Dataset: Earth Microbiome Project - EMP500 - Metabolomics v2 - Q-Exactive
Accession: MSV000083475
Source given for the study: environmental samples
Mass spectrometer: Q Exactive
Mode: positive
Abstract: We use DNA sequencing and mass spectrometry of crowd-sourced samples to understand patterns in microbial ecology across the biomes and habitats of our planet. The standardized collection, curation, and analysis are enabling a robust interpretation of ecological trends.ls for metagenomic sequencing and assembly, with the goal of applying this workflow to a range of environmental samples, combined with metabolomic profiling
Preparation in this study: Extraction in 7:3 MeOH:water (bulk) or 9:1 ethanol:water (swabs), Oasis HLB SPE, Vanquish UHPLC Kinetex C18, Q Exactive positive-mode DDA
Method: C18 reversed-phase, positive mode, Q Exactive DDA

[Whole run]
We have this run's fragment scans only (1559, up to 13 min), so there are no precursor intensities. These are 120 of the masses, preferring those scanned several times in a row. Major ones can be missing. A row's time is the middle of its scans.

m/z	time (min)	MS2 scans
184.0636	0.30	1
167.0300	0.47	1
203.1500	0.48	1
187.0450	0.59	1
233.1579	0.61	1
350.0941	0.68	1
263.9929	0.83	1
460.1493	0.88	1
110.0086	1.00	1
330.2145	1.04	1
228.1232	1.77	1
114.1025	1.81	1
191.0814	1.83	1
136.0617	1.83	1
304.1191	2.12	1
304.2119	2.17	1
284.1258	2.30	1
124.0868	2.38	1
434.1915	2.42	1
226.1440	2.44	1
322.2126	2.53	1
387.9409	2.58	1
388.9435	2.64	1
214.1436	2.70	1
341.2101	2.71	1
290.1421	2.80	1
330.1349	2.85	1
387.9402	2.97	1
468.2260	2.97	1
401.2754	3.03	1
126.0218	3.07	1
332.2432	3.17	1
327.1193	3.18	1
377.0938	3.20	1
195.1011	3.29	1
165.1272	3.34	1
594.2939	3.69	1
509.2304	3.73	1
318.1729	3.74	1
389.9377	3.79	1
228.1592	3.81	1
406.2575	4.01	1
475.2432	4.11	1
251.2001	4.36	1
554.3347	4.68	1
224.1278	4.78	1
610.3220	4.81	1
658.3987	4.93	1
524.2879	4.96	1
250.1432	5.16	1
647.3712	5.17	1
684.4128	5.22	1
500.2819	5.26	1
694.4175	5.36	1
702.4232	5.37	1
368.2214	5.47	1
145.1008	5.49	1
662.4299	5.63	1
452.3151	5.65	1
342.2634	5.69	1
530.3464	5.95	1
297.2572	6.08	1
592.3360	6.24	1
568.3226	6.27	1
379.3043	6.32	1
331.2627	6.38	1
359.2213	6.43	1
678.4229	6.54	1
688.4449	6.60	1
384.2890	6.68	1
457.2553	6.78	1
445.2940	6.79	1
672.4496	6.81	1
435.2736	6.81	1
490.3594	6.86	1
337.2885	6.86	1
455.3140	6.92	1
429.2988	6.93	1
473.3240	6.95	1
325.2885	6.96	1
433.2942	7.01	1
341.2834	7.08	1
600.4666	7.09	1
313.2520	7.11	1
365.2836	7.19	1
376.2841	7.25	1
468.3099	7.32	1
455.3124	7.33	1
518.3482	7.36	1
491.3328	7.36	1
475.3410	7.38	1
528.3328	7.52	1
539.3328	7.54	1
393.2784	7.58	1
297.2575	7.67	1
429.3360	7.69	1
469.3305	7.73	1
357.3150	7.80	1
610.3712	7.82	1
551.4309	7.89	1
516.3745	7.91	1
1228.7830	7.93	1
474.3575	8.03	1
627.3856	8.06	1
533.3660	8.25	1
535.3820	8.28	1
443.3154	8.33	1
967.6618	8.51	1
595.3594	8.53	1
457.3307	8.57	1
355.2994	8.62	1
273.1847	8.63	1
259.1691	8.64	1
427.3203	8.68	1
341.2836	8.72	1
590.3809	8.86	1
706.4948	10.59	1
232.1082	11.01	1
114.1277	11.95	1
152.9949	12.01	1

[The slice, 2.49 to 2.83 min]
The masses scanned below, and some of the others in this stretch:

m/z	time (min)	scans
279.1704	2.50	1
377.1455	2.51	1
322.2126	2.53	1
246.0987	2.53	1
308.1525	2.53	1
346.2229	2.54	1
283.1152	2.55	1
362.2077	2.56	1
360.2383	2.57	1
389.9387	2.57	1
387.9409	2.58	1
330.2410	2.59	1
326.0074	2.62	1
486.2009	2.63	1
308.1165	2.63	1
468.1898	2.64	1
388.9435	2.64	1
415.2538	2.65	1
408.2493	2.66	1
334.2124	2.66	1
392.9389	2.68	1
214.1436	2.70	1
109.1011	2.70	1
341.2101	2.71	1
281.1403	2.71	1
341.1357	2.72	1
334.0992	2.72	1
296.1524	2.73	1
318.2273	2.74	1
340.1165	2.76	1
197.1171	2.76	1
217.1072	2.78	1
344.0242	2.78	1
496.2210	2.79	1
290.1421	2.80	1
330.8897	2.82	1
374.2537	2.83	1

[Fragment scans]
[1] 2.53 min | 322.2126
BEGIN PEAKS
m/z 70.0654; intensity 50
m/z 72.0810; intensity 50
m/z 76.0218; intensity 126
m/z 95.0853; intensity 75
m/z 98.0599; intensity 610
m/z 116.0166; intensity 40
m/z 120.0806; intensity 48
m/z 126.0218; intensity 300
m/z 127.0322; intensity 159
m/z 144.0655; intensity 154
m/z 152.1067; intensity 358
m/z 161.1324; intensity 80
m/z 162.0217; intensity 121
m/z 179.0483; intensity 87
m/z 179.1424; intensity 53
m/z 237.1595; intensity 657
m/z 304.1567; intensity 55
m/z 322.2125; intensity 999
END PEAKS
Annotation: Tentative composition C17H28N3O3+. A better scan would help confirm this.
Peak formulas, by exact mass: 70.0654 = C4H8N+; 72.0810 = C4H10N+; 95.0853 = C7H11+; 98.0599 = C5H8NO+; 120.0806 = C8H10N+; 144.0655 = C6H10NO3+ loss of C11H18N2; 152.1067 = C9H14NO+ loss of C8H14N2O2; 161.1324 = C12H17+ loss of C5H11N3O3; 179.1424 = C12H19O+ loss of C5H9N3O2; 237.1595 = C13H21N2O2+ loss of C4H7NO; 322.2125 = C17H28N3O3+ precursor

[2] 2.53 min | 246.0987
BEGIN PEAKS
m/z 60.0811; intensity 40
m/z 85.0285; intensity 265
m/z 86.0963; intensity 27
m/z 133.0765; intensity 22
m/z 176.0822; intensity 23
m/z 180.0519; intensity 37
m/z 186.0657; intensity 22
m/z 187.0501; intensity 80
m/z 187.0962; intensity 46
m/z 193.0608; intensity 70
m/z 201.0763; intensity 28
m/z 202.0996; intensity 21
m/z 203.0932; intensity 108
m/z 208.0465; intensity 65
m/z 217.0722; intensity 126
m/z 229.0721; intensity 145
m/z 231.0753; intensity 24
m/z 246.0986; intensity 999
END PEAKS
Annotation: Tentative composition C11H12N5O2+. The call may need more than this one scan.
Peak formulas, by exact mass: 85.0285 = C4H5O2+ loss of C7H7N5; 133.0765 = C8H9N2+ loss of C3H3N3O2; 176.0822 = C9H10N3O+ loss of C2H2N2O; 180.0519 = C6H6N5O2+ loss of C5H6; 186.0657 = C10H8N3O+ loss of CH4N2O; 187.0501 = C10H7N2O2+ loss of CH5N3; 201.0763 = C10H9N4O+ loss of CH3NO; 203.0932 = C10H11N4O+ loss of HNCO; 217.0722 = C10H9N4O2+ loss of CH3N; 229.0721 = C11H9N4O2+ loss of NH3; 246.0986 = C11H12N5O2+ precursor
Chance of each structure for C11H11N5O2 [M+H]+: 0.26 N=C1NC(=O)C(=C2CCNC(=O)c3[nH]ccc32)N1; 0.03 NC1=NC(=C2CNC(=O)c3[nH]ccc3C2)C(=O)N1; 0.71 none of these

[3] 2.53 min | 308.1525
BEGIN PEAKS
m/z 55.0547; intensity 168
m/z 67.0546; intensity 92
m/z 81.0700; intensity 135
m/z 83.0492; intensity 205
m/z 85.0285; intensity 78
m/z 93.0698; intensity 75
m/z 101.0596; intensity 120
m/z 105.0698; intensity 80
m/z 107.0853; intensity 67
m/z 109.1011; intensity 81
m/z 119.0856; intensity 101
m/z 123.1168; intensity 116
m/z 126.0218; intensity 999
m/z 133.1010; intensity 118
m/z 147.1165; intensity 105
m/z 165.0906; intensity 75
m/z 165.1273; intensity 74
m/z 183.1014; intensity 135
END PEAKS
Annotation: Ion C13H26NO5S+, likely [M+H]+ of C13H25NO5S; structure open. A better scan would help confirm this.
Peak formulas, by exact mass: 55.0547 = C4H7+; 67.0546 = C5H7+; 81.0700 = C6H9+; 83.0492 = C5H7O+; 85.0285 = C4H5O2+; 93.0698 = C7H9+; 101.0596 = C5H9O2+; 105.0698 = C8H9+; 107.0853 = C8H11+; 109.1011 = C8H13+ loss of C5H13NO5S; 119.0856 = C9H11+; 126.0218 = C2H8NO3S+ loss of C11H18O2; 147.1165 = C11H15+; 165.0906 = C10H13O2+; 165.1273 = C11H17O+; 183.1014 = C10H15O3+

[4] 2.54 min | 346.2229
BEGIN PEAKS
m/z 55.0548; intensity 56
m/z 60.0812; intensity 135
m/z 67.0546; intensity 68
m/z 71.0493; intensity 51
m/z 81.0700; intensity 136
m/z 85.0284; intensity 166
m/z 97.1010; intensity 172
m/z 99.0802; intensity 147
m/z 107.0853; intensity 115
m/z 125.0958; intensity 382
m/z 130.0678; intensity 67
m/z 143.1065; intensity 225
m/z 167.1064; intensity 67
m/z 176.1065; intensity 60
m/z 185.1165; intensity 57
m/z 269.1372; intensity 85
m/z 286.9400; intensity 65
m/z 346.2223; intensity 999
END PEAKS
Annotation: Fragments are those of a acylcarnitine. Mass fits CAR 10:1;O2, C17H31NO6, as [M+H]+. The places of the oxygens and of any double bond are not determined.
Peak formulas, by exact mass: 55.0548 = C4H7+; 60.0812 = C3H10N+; 67.0546 = C5H7+; 71.0493 = C4H7O+; 81.0700 = C6H9+; 85.0284 = C4H5O2+; 97.1010 = C7H13+; 99.0802 = C6H11O+; 107.0853 = C8H11+; 125.0958 = C8H13O+; 143.1065 = C8H15O2+; 167.1064 = C10H15O2+ loss of C7H17NO4; 176.1065 = C11H14NO+; 185.1165 = C10H17O3+ loss of C7H15NO3; 269.1372 = C14H21O5+; 346.2223 = C17H32NO6+ precursor

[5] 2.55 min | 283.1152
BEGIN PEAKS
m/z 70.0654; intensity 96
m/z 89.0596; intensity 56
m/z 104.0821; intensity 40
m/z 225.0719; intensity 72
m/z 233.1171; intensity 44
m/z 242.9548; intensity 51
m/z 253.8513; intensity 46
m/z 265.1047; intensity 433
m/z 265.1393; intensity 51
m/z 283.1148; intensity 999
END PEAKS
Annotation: Precursor loses H2O to 265.1047. Formula candidates: C10H15N6O4+ 0.67. If right, neutral C10H14N6O4, [M+H]+. Assuming C10H15N6O4+: fragment formulas: 265.1047 C10H13N6O3+, 225.0719 C7H9N6O3+, 104.0821 C3H10N3O+, 89.0596 C4H9O2+, 70.0654 C4H8N+. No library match.

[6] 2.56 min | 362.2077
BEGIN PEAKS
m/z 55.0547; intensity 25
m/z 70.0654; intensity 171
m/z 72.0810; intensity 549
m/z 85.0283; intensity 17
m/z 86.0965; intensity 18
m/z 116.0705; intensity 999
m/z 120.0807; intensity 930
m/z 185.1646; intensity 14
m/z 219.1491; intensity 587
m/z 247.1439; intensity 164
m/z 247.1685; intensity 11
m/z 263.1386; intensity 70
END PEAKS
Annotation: Ion C19H28N3O4+, likely [M+H]+ of C19H27N3O4; structure open.
Peak formulas, by exact mass: 70.0654 = C4H8N+; 72.0810 = C4H10N+; 116.0705 = C5H10NO2+; 120.0807 = C8H10N+; 219.1491 = C13H19N2O+ loss of C6H9NO3; 247.1439 = C14H19N2O2+ loss of C5H9NO2; 263.1386 = C14H19N2O3+ loss of C5H9NO
Chance of each structure for C19H27N3O4 [M+H]+: 0.43 Val-Phe-Pro, CC(C)C(N)C(=O)NC(Cc1ccccc1)C(=O)N1CCCC1C(=O)O; 0.57 none of these

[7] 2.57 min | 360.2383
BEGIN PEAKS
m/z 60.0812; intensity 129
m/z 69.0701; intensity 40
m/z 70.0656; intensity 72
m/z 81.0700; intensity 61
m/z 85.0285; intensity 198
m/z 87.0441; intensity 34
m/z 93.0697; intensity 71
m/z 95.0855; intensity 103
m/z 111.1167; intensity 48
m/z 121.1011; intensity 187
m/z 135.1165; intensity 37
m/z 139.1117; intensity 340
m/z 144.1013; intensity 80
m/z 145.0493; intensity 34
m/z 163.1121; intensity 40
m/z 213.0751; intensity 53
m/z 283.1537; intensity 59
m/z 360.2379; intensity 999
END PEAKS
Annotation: Lipid: CAR 11:1;O2 (C18H33NO6, [M+H]+). The places of the oxygens and of any double bond are not determined.
Peak formulas, by exact mass: 60.0812 = C3H10N+; 69.0701 = C5H9+; 70.0656 = C4H8N+; 81.0700 = C6H9+; 85.0285 = C4H5O2+; 87.0441 = C4H7O2+; 93.0697 = C7H9+; 95.0855 = C7H11+; 111.1167 = C8H15+; 139.1117 = C9H15O+; 144.1013 = C7H14NO2+; 145.0493 = C6H9O4+; 163.1121 = C11H15O+; 283.1537 = C15H23O5+; 360.2379 = C18H34NO6+ precursor

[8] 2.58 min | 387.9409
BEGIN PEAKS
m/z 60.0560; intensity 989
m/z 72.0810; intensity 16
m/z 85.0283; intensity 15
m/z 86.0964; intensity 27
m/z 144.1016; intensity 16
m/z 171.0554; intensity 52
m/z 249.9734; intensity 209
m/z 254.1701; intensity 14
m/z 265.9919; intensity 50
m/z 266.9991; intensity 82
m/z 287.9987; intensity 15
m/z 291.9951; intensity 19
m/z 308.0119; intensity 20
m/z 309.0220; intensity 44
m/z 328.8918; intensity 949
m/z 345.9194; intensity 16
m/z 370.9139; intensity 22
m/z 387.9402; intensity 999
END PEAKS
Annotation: Ion C11H12Br2N5O+, likely [M+H]+ of C11H11Br2N5O; structure open.
Peak formulas, by exact mass: 171.0554 = C10H7N2O+; 249.9734 = C10H7BrN2O+•; 265.9919 = C10H9BrN3O+ loss of CH3BrN2; 328.8918 = C10H7Br2N2O+ loss of CH5N3; 387.9402 = C11H12Br2N5O+ precursor
Chance of each structure for C11H11Br2N5O [M+H]+: 0.17 cylindradine A, NC1=NC2c3[nH]c(Br)c(Br)c3C(=O)N3CCCC23N1; 0.13 Dibromoisophakellin, N=C1NC2c3c([nH]c(Br)c3Br)C(=O)N3CCCC23N1; 0.06 Dibromophakellin - CASMI2016 Category 1 - Challenge 6, NC1=NC2n3c(cc(Br)c3Br)C(=O)N3CCCC23N1; 0.64 none of these

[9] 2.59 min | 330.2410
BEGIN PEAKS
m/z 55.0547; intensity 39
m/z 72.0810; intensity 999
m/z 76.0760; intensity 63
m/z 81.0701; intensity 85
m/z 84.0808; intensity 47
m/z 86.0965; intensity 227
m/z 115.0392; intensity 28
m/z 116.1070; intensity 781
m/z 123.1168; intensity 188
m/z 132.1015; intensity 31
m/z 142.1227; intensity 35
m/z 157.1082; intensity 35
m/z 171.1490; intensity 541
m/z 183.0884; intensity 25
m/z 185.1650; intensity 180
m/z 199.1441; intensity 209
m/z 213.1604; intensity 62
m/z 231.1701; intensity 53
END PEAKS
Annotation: Tentative composition C19H33NNaO2+. This ion alone may not settle the call.
Peak formulas, by exact mass: 72.0810 = C4H10N+; 76.0760 = C3H10NO+; 81.0701 = C6H9+; 84.0808 = C5H10N+; 86.0965 = C5H12N+; 116.1070 = C6H14NO+

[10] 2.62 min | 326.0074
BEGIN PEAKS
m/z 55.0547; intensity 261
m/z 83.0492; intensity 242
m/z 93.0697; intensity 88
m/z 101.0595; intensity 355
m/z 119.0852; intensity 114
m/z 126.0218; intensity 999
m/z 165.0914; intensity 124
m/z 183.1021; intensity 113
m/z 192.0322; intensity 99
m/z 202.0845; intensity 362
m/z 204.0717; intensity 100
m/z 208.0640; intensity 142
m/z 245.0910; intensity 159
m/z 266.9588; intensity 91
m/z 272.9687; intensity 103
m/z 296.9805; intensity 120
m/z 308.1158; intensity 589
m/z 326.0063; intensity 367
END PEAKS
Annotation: By mass alone: 119.0852 C9H11+, 101.0595 C5H9O2+, 93.0697 C7H9+, 83.0492 C5H7O+, 55.0547 C4H7+. No confident formula. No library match.

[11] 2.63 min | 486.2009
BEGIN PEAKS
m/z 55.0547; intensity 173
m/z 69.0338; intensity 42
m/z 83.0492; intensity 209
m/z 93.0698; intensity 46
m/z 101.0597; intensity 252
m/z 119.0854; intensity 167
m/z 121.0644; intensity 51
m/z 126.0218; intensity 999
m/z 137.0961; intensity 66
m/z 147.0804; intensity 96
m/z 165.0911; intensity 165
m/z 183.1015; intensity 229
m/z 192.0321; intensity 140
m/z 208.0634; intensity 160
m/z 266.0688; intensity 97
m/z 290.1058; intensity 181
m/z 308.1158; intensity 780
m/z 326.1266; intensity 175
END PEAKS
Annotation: By mass alone: 165.0911 C10H13O2+, 137.0961 C9H13O+, 121.0644 C8H9O+, 119.0854 C9H11+, 101.0597 C5H9O2+, 83.0492 C5H7O+, 55.0547 C4H7+. Formula candidates: C19H36NO11S+ 0.44. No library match.

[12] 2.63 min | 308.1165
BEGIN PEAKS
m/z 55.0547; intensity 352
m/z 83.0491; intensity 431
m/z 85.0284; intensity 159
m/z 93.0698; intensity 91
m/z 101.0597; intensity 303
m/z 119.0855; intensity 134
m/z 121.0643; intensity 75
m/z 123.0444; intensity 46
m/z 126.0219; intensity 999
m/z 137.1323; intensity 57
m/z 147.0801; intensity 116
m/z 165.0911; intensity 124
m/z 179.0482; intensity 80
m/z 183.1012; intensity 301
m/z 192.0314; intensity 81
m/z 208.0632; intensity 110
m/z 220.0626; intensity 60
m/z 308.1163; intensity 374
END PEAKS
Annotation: Tentative composition C12H22NO6S+.
Peak formulas, by exact mass: 55.0547 = C4H7+; 83.0491 = C5H7O+; 85.0284 = C4H5O2+; 93.0698 = C7H9+; 101.0597 = C5H9O2+; 119.0855 = C9H11+; 121.0643 = C8H9O+; 123.0444 = C7H7O2+; 126.0219 = C2H8NO3S+ loss of C10H14O3; 137.1323 = C10H17+ loss of C2H5NO6S; 147.0801 = C10H11O+; 165.0911 = C10H13O2+; 183.1012 = C10H15O3+ loss of C2H7NO3S; 192.0314 = C6H10NO4S+ loss of C6H12O2; 208.0632 = C7H14NO4S+ loss of C5H8O2; 220.0626 = C8H14NO4S+ loss of C4H8O2; 308.1163 = C12H22NO6S+ precursor

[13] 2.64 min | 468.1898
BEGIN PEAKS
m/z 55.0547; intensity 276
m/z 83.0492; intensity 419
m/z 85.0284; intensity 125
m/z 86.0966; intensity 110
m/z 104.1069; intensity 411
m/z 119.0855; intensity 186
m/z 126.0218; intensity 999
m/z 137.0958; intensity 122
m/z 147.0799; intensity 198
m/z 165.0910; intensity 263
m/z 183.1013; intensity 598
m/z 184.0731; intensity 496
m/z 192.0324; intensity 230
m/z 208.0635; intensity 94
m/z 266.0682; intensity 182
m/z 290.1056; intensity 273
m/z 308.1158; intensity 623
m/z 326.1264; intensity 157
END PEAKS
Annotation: By mass alone: 137.0958 C9H13O+, 119.0855 C9H11+, 104.1069 C5H14NO+, 86.0966 C5H12N+, 85.0284 C4H5O2+, 83.0492 C5H7O+, 55.0547 C4H7+. Commonly read as 104.1069 (choline), though other structures fit. Formula candidates: C19H34NO10S+ 0.39. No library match.

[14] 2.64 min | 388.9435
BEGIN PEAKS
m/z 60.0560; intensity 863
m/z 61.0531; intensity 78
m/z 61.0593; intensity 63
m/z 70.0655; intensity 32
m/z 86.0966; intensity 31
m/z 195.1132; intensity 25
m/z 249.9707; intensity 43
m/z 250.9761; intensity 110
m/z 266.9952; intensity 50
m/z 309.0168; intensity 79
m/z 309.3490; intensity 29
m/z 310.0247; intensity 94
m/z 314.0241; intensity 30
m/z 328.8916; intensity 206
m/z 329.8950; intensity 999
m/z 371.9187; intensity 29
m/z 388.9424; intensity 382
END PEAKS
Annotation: Composition C11H12Br2N5O+; not identified further. What was isolated is the M+1 isotope of that ion.

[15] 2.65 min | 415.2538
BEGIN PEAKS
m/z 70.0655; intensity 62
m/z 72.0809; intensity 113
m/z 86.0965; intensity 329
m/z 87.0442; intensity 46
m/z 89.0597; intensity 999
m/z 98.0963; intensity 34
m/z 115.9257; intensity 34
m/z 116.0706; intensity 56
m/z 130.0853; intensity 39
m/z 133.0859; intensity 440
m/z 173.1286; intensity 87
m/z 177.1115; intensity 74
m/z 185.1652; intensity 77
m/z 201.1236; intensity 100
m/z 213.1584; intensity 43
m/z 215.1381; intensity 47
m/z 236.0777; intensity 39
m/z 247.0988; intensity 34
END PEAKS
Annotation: By mass alone: 173.1286 C8H17N2O2+, 116.0706 C5H10NO2+, 89.0597 C4H9O2+, 86.0965 C5H12N+, 72.0809 C4H10N+, 70.0655 C4H8N+. Commonly read as 89.0597 (polyethylene glycol unit), 86.0965 (leucine or isoleucine immonium), though other structures fit. No confident formula. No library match.

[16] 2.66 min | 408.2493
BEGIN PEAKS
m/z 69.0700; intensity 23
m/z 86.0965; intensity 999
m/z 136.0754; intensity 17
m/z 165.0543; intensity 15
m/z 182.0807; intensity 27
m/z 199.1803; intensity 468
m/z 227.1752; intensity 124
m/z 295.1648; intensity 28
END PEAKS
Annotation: [M+H]+ of C21H33N3O5; a weak lead is Ile-Ile-Tyr, CCC(C)C(N)C(=O)NC(C(=O)NC(Cc1ccc(O)cc1)C(=O)O)C(C)CC or something close to it.
Peak formulas, by exact mass: 86.0965 = C5H12N+; 199.1803 = C11H23N2O+; 227.1752 = C12H23N2O2+ loss of C9H11NO3
Chance of each structure for C21H33N3O5 [M+H]+: 0.14 Ile-Ile-Tyr, CCC(C)C(N)C(=O)NC(C(=O)NC(Cc1ccc(O)cc1)C(=O)O)C(C)CC; 0.08 Ile-Leu-Tyr, CCC(C)C(N)C(=O)NC(CC(C)C)C(=O)NC(Cc1ccc(O)cc1)C(=O)O; 0.06 Leu-Leu-Tyr, CC(C)CC(N)C(=O)NC(CC(C)C)C(=O)NC(Cc1ccc(O)cc1)C(=O)O; 0.06 Leu-Ile-Tyr, CCC(C)C(NC(=O)C(N)CC(C)C)C(=O)NC(Cc1ccc(O)cc1)C(=O)O; 0.66 none of these

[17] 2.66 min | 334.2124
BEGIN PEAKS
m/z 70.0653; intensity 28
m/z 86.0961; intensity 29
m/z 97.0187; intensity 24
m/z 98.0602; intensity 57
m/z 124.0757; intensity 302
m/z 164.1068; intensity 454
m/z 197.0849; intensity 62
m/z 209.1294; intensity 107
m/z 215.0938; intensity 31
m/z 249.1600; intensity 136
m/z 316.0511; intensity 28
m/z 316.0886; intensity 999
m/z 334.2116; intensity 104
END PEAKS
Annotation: Composition C18H28N3O3+; not identified further. A better scan would help confirm this.

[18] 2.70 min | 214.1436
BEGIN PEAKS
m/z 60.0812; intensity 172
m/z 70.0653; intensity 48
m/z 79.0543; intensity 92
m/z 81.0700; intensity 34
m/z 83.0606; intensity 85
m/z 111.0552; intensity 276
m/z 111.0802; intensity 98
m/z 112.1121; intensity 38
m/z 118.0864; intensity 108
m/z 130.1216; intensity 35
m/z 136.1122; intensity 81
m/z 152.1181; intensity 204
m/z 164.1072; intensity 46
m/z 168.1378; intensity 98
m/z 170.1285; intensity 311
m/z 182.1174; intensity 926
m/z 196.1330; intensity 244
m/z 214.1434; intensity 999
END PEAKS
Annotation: Composition C11H20NO3+; not identified further.
Peak formulas, by exact mass: 60.0812 = C3H10N+ loss of C8H10O3; 70.0653 = C4H8N+ loss of C7H12O3; 79.0543 = C6H7+ loss of C5H13NO3; 111.0802 = C7H11O+ loss of C4H9NO2; 112.1121 = C7H14N+ loss of C4H6O3; 118.0864 = C5H12NO2+ loss of C6H8O; 136.1122 = C9H14N+ loss of C2H6O3; 164.1072 = C10H14NO+; 168.1378 = C10H18NO+ loss of CH2O2; 182.1174 = C10H16NO2+ loss of CH4O; 196.1330 = C11H18NO2+ loss of H2O; 214.1434 = C11H20NO3+ precursor

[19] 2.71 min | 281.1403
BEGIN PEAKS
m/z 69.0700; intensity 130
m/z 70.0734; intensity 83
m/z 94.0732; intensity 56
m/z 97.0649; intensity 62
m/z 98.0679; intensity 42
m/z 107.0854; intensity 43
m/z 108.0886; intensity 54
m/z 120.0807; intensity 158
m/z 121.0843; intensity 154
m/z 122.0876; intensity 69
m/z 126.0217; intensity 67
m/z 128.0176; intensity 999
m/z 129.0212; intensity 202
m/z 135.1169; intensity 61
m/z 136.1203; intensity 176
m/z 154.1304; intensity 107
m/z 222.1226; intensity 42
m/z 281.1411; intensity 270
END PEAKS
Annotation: By mass alone: 120.0807 C8H10N+, 97.0649 C6H9O+, 69.0700 C5H9+. Commonly read as 120.0807 (phenylalanine immonium), though other structures fit. No confident formula. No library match.

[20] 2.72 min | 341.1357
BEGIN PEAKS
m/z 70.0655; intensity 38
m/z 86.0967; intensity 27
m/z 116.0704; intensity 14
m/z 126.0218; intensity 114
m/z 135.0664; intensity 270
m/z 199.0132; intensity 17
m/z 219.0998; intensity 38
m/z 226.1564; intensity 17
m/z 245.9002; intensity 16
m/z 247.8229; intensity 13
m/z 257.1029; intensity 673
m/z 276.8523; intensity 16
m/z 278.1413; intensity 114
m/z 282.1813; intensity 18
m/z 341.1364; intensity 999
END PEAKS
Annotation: Ion C16H17N6O3+, likely [M+H]+ of C16H16N6O3; structure open.
Peak formulas, by exact mass: 70.0655 = C4H8N+; 135.0664 = C6H7N4+; 257.1029 = C13H13N4O2+ loss of C3H4N2O; 341.1364 = C16H17N6O3+ precursor
Chance of each structure for C16H16N6O3 [M+H]+: 0.25 clathridimine, CN1C(=N)NC(=Nc2nc(Cc3ccc4c(c3)OCO4)cn2C)C1=O; 0.05 Cc1noc(CNc2ncc(Cc3ccc4c(c3)OCO4)c(N)n2)n1 (in silico); 0.70 none of these

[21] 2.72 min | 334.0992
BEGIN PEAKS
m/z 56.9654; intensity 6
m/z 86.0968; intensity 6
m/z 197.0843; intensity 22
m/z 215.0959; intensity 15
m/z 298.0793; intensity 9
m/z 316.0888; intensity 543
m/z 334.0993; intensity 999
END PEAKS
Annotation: Precursor loses H2O to 316.0888. Formula candidates: C16H14F2N3O3+ 0.14. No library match.

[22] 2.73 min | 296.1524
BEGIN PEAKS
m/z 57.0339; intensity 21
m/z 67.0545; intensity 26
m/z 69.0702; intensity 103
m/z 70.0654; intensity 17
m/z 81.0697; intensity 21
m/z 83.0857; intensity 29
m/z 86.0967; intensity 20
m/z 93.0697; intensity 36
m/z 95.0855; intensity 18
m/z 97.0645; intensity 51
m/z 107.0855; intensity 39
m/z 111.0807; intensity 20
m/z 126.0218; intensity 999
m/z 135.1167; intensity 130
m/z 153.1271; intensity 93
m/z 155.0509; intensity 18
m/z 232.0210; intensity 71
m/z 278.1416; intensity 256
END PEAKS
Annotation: Ion C12H26NO5S+, likely [M+H]+ of C12H25NO5S; structure open.
Peak formulas, by exact mass: 69.0702 = C5H9+; 97.0645 = C6H9O+; 126.0218 = C2H8NO3S+ loss of C10H18O2; 153.1271 = C10H17O+; 278.1416 = C12H24NO4S+ loss of H2O

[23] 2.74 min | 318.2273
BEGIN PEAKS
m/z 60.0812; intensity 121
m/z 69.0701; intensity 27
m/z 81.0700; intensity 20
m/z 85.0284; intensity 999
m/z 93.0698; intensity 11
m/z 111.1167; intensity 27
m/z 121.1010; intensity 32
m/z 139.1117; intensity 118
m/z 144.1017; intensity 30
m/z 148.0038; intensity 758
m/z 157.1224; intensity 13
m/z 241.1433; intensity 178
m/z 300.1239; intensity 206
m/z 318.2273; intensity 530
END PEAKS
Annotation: Lipid: CAR 9:0;O (C16H31NO5, [M+H]+). Only the carbons, unsaturation and extra oxygens of the chain are known.
Peak formulas, by exact mass: 60.0812 = C3H10N+; 85.0284 = C4H5O2+; 139.1117 = C9H15O+ loss of C7H17NO4; 241.1433 = C13H21O4+; 318.2273 = C16H32NO5+ precursor

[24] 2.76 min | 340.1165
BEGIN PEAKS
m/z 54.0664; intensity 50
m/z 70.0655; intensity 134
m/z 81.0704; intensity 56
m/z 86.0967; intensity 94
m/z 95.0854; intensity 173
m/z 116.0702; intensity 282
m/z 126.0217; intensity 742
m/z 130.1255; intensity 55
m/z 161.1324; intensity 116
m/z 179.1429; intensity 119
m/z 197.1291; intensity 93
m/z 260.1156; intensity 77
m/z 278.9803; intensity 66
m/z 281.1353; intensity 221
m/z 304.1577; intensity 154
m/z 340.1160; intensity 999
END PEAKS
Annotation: Appears at about the same time as scan 22, and the two masses fit one molecule, C12H25NO5S, as [M+H]+ there and [M+2Na-H]+ here. Without that clue: By mass alone: 161.1324 C12H17+, 116.0702 C5H10NO2+, 95.0854 C7H11+, 86.0967 C5H12N+, 81.0704 C6H9+, 70.0655 C4H8N+. Commonly read as 70.0655 (proline immonium), though other structures fit. No confident formula. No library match.

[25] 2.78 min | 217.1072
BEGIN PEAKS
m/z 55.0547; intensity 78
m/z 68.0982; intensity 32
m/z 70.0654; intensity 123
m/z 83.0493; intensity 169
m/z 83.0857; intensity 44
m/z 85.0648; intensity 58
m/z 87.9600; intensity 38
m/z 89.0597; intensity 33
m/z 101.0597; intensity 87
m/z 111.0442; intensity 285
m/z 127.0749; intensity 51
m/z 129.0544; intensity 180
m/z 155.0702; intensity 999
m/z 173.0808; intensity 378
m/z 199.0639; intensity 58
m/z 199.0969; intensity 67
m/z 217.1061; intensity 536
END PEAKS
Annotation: Level 4: C10H16O5 | [M+H]+.
Peak formulas, by exact mass: 55.0547 = C4H7+ loss of C6H10O5; 83.0493 = C5H7O+ loss of C5H10O4; 83.0857 = C6H11+ loss of C4H6O5; 85.0648 = C5H9O+ loss of C5H8O4; 101.0597 = C5H9O2+ loss of C5H8O3; 111.0442 = C6H7O2+ loss of C4H10O3; 127.0749 = C7H11O2+ loss of C3H6O3; 129.0544 = C6H9O3+ loss of C4H8O2; 155.0702 = C8H11O3+ loss of C2H6O2; 173.0808 = C8H13O4+ loss of C2H4O; 199.0969 = C10H15O4+ loss of H2O; 217.1061 = C10H17O5+ precursor

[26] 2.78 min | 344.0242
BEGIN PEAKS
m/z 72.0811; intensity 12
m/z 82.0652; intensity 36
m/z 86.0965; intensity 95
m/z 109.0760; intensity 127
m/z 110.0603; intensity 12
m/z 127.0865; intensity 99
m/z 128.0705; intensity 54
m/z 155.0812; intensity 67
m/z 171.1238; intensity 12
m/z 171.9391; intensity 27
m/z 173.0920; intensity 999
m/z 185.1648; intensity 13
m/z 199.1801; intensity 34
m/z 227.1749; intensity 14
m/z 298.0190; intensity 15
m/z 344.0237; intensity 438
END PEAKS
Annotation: [M+H]+ of C12H14BrN3O4; best candidate, uncertain: manzacidin A, CC1(COC(=O)c2cc(Br)c[nH]2)CC(C(=O)O)N=CN1. A better scan would help confirm this.
Peak formulas, by exact mass: 86.0965 = C5H12N+; 109.0760 = C6H9N2+; 127.0865 = C6H11N2O+; 128.0705 = C6H10NO2+; 155.0812 = C7H11N2O2+ loss of C5H4BrNO2; 173.0920 = C7H13N2O3+ loss of C5H2BrNO; 344.0237 = C12H15BrN3O4+ precursor
Chance of each structure for C12H14BrN3O4 [M+H]+: 0.58 manzacidin A, CC1(COC(=O)c2cc(Br)c[nH]2)CC(C(=O)O)N=CN1; 0.03 CC1(COC(=O)c2ccc(Br)[nH]2)CC(C(=O)O)N=CN1; 0.39 none of these

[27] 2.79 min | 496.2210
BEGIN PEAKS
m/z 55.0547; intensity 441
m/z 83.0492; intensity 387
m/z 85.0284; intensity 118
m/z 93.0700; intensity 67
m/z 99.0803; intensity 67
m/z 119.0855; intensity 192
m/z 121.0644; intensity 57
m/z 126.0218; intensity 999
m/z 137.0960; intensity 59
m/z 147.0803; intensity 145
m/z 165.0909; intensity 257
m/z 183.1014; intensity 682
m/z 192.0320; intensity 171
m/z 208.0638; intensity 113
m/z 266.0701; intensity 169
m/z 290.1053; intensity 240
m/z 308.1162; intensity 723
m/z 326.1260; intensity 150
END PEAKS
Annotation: By mass alone: 137.0960 C9H13O+, 121.0644 C8H9O+, 119.0855 C9H11+, 99.0803 C6H11O+, 93.0700 C7H9+, 85.0284 C4H5O2+, 83.0492 C5H7O+, 55.0547 C4H7+. Formula candidates: C21H38NO10S+ 0.41. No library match.

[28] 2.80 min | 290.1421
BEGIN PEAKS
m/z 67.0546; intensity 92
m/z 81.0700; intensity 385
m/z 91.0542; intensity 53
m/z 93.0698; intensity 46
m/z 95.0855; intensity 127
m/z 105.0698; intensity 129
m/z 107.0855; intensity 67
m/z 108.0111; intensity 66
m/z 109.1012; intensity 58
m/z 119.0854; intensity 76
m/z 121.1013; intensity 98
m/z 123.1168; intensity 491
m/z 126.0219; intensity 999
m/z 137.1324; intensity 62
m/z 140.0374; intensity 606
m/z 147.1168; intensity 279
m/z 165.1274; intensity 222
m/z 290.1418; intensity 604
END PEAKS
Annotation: Ion C13H24NO4S+, likely [M+H]+ of C13H23NO4S; structure open.
Peak formulas, by exact mass: 67.0546 = C5H7+; 81.0700 = C6H9+; 91.0542 = C7H7+; 93.0698 = C7H9+ loss of C6H15NO4S; 95.0855 = C7H11+ loss of C6H13NO4S; 105.0698 = C8H9+; 107.0855 = C8H11+ loss of C5H13NO4S; 108.0111 = C2H6NO2S+ loss of C11H18O2; 109.1012 = C8H13+ loss of C5H11NO4S; 119.0854 = C9H11+; 126.0219 = C2H8NO3S+ loss of C11H16O; 137.1324 = C10H17+ loss of C3H7NO4S; 140.0374 = C3H10NO3S+ loss of C10H14O; 147.1168 = C11H15+; 165.1274 = C11H17O+ loss of C2H7NO3S; 290.1418 = C13H24NO4S+ precursor
Chance of each structure for C13H23NO4S [M+H]+: 0.17 CC(C)=CCCC(C)=CCC(=O)NCCS(=O)(=O)O (in silico); 0.83 none of these

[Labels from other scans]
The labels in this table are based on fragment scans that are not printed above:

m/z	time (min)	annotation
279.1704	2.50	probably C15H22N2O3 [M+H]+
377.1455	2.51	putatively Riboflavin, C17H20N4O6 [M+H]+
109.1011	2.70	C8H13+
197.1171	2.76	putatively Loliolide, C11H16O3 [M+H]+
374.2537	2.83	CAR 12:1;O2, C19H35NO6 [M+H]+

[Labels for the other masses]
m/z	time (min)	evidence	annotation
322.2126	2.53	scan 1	tentatively C17H28N3O3+
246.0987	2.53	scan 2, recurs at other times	tentatively C11H12N5O2+ (perhaps background, or a peak's tail)
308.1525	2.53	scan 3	probably C13H25NO5S [M+H]+
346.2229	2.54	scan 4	CAR 10:1;O2, C17H31NO6 [M+H]+
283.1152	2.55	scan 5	unlabelled
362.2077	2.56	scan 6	probably C19H27N3O4 [M+H]+
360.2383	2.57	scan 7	CAR 11:1;O2, C18H33NO6 [M+H]+
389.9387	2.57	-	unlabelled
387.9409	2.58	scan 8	probably C11H11Br2N5O [M+H]+
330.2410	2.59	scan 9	tentatively C19H33NNaO2+
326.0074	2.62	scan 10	unlabelled
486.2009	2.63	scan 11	unlabelled
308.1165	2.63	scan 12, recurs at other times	tentatively C12H22NO6S+ (perhaps background, or a peak's tail)
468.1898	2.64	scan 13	unlabelled
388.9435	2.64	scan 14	perhaps an isotope peak of C11H12Br2N5O+
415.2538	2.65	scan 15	unlabelled
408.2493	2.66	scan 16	tentatively Ile-Ile-Tyr or an isomer, C21H33N3O5 [M+H]+
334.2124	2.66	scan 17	probably C18H28N3O3+
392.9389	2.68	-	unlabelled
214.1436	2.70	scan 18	C11H20NO3+
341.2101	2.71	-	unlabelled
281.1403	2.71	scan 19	unlabelled
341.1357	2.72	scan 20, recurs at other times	probably C16H16N6O3 [M+H]+ (perhaps background, or a peak's tail)
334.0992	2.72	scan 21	unlabelled
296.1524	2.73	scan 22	probably C12H25NO5S [M+H]+
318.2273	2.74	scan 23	CAR 9:0;O, C16H31NO5 [M+H]+
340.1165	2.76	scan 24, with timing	probably [M+2Na-H]+ of the molecule that gives 296.1524 (C12H25NO5S)
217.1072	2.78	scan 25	probably C10H16O5 [M+H]+
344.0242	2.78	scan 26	tentatively manzacidin A, C12H14BrN3O4 [M+H]+
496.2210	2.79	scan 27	unlabelled
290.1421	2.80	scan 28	probably C13H23NO4S [M+H]+
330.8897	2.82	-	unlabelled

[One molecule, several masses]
- At 2.73 min, 2 masses probably come from one molecule, C12H25NO5S: 296.1524 [M+H]+ and 340.1165 [M+2Na-H]+.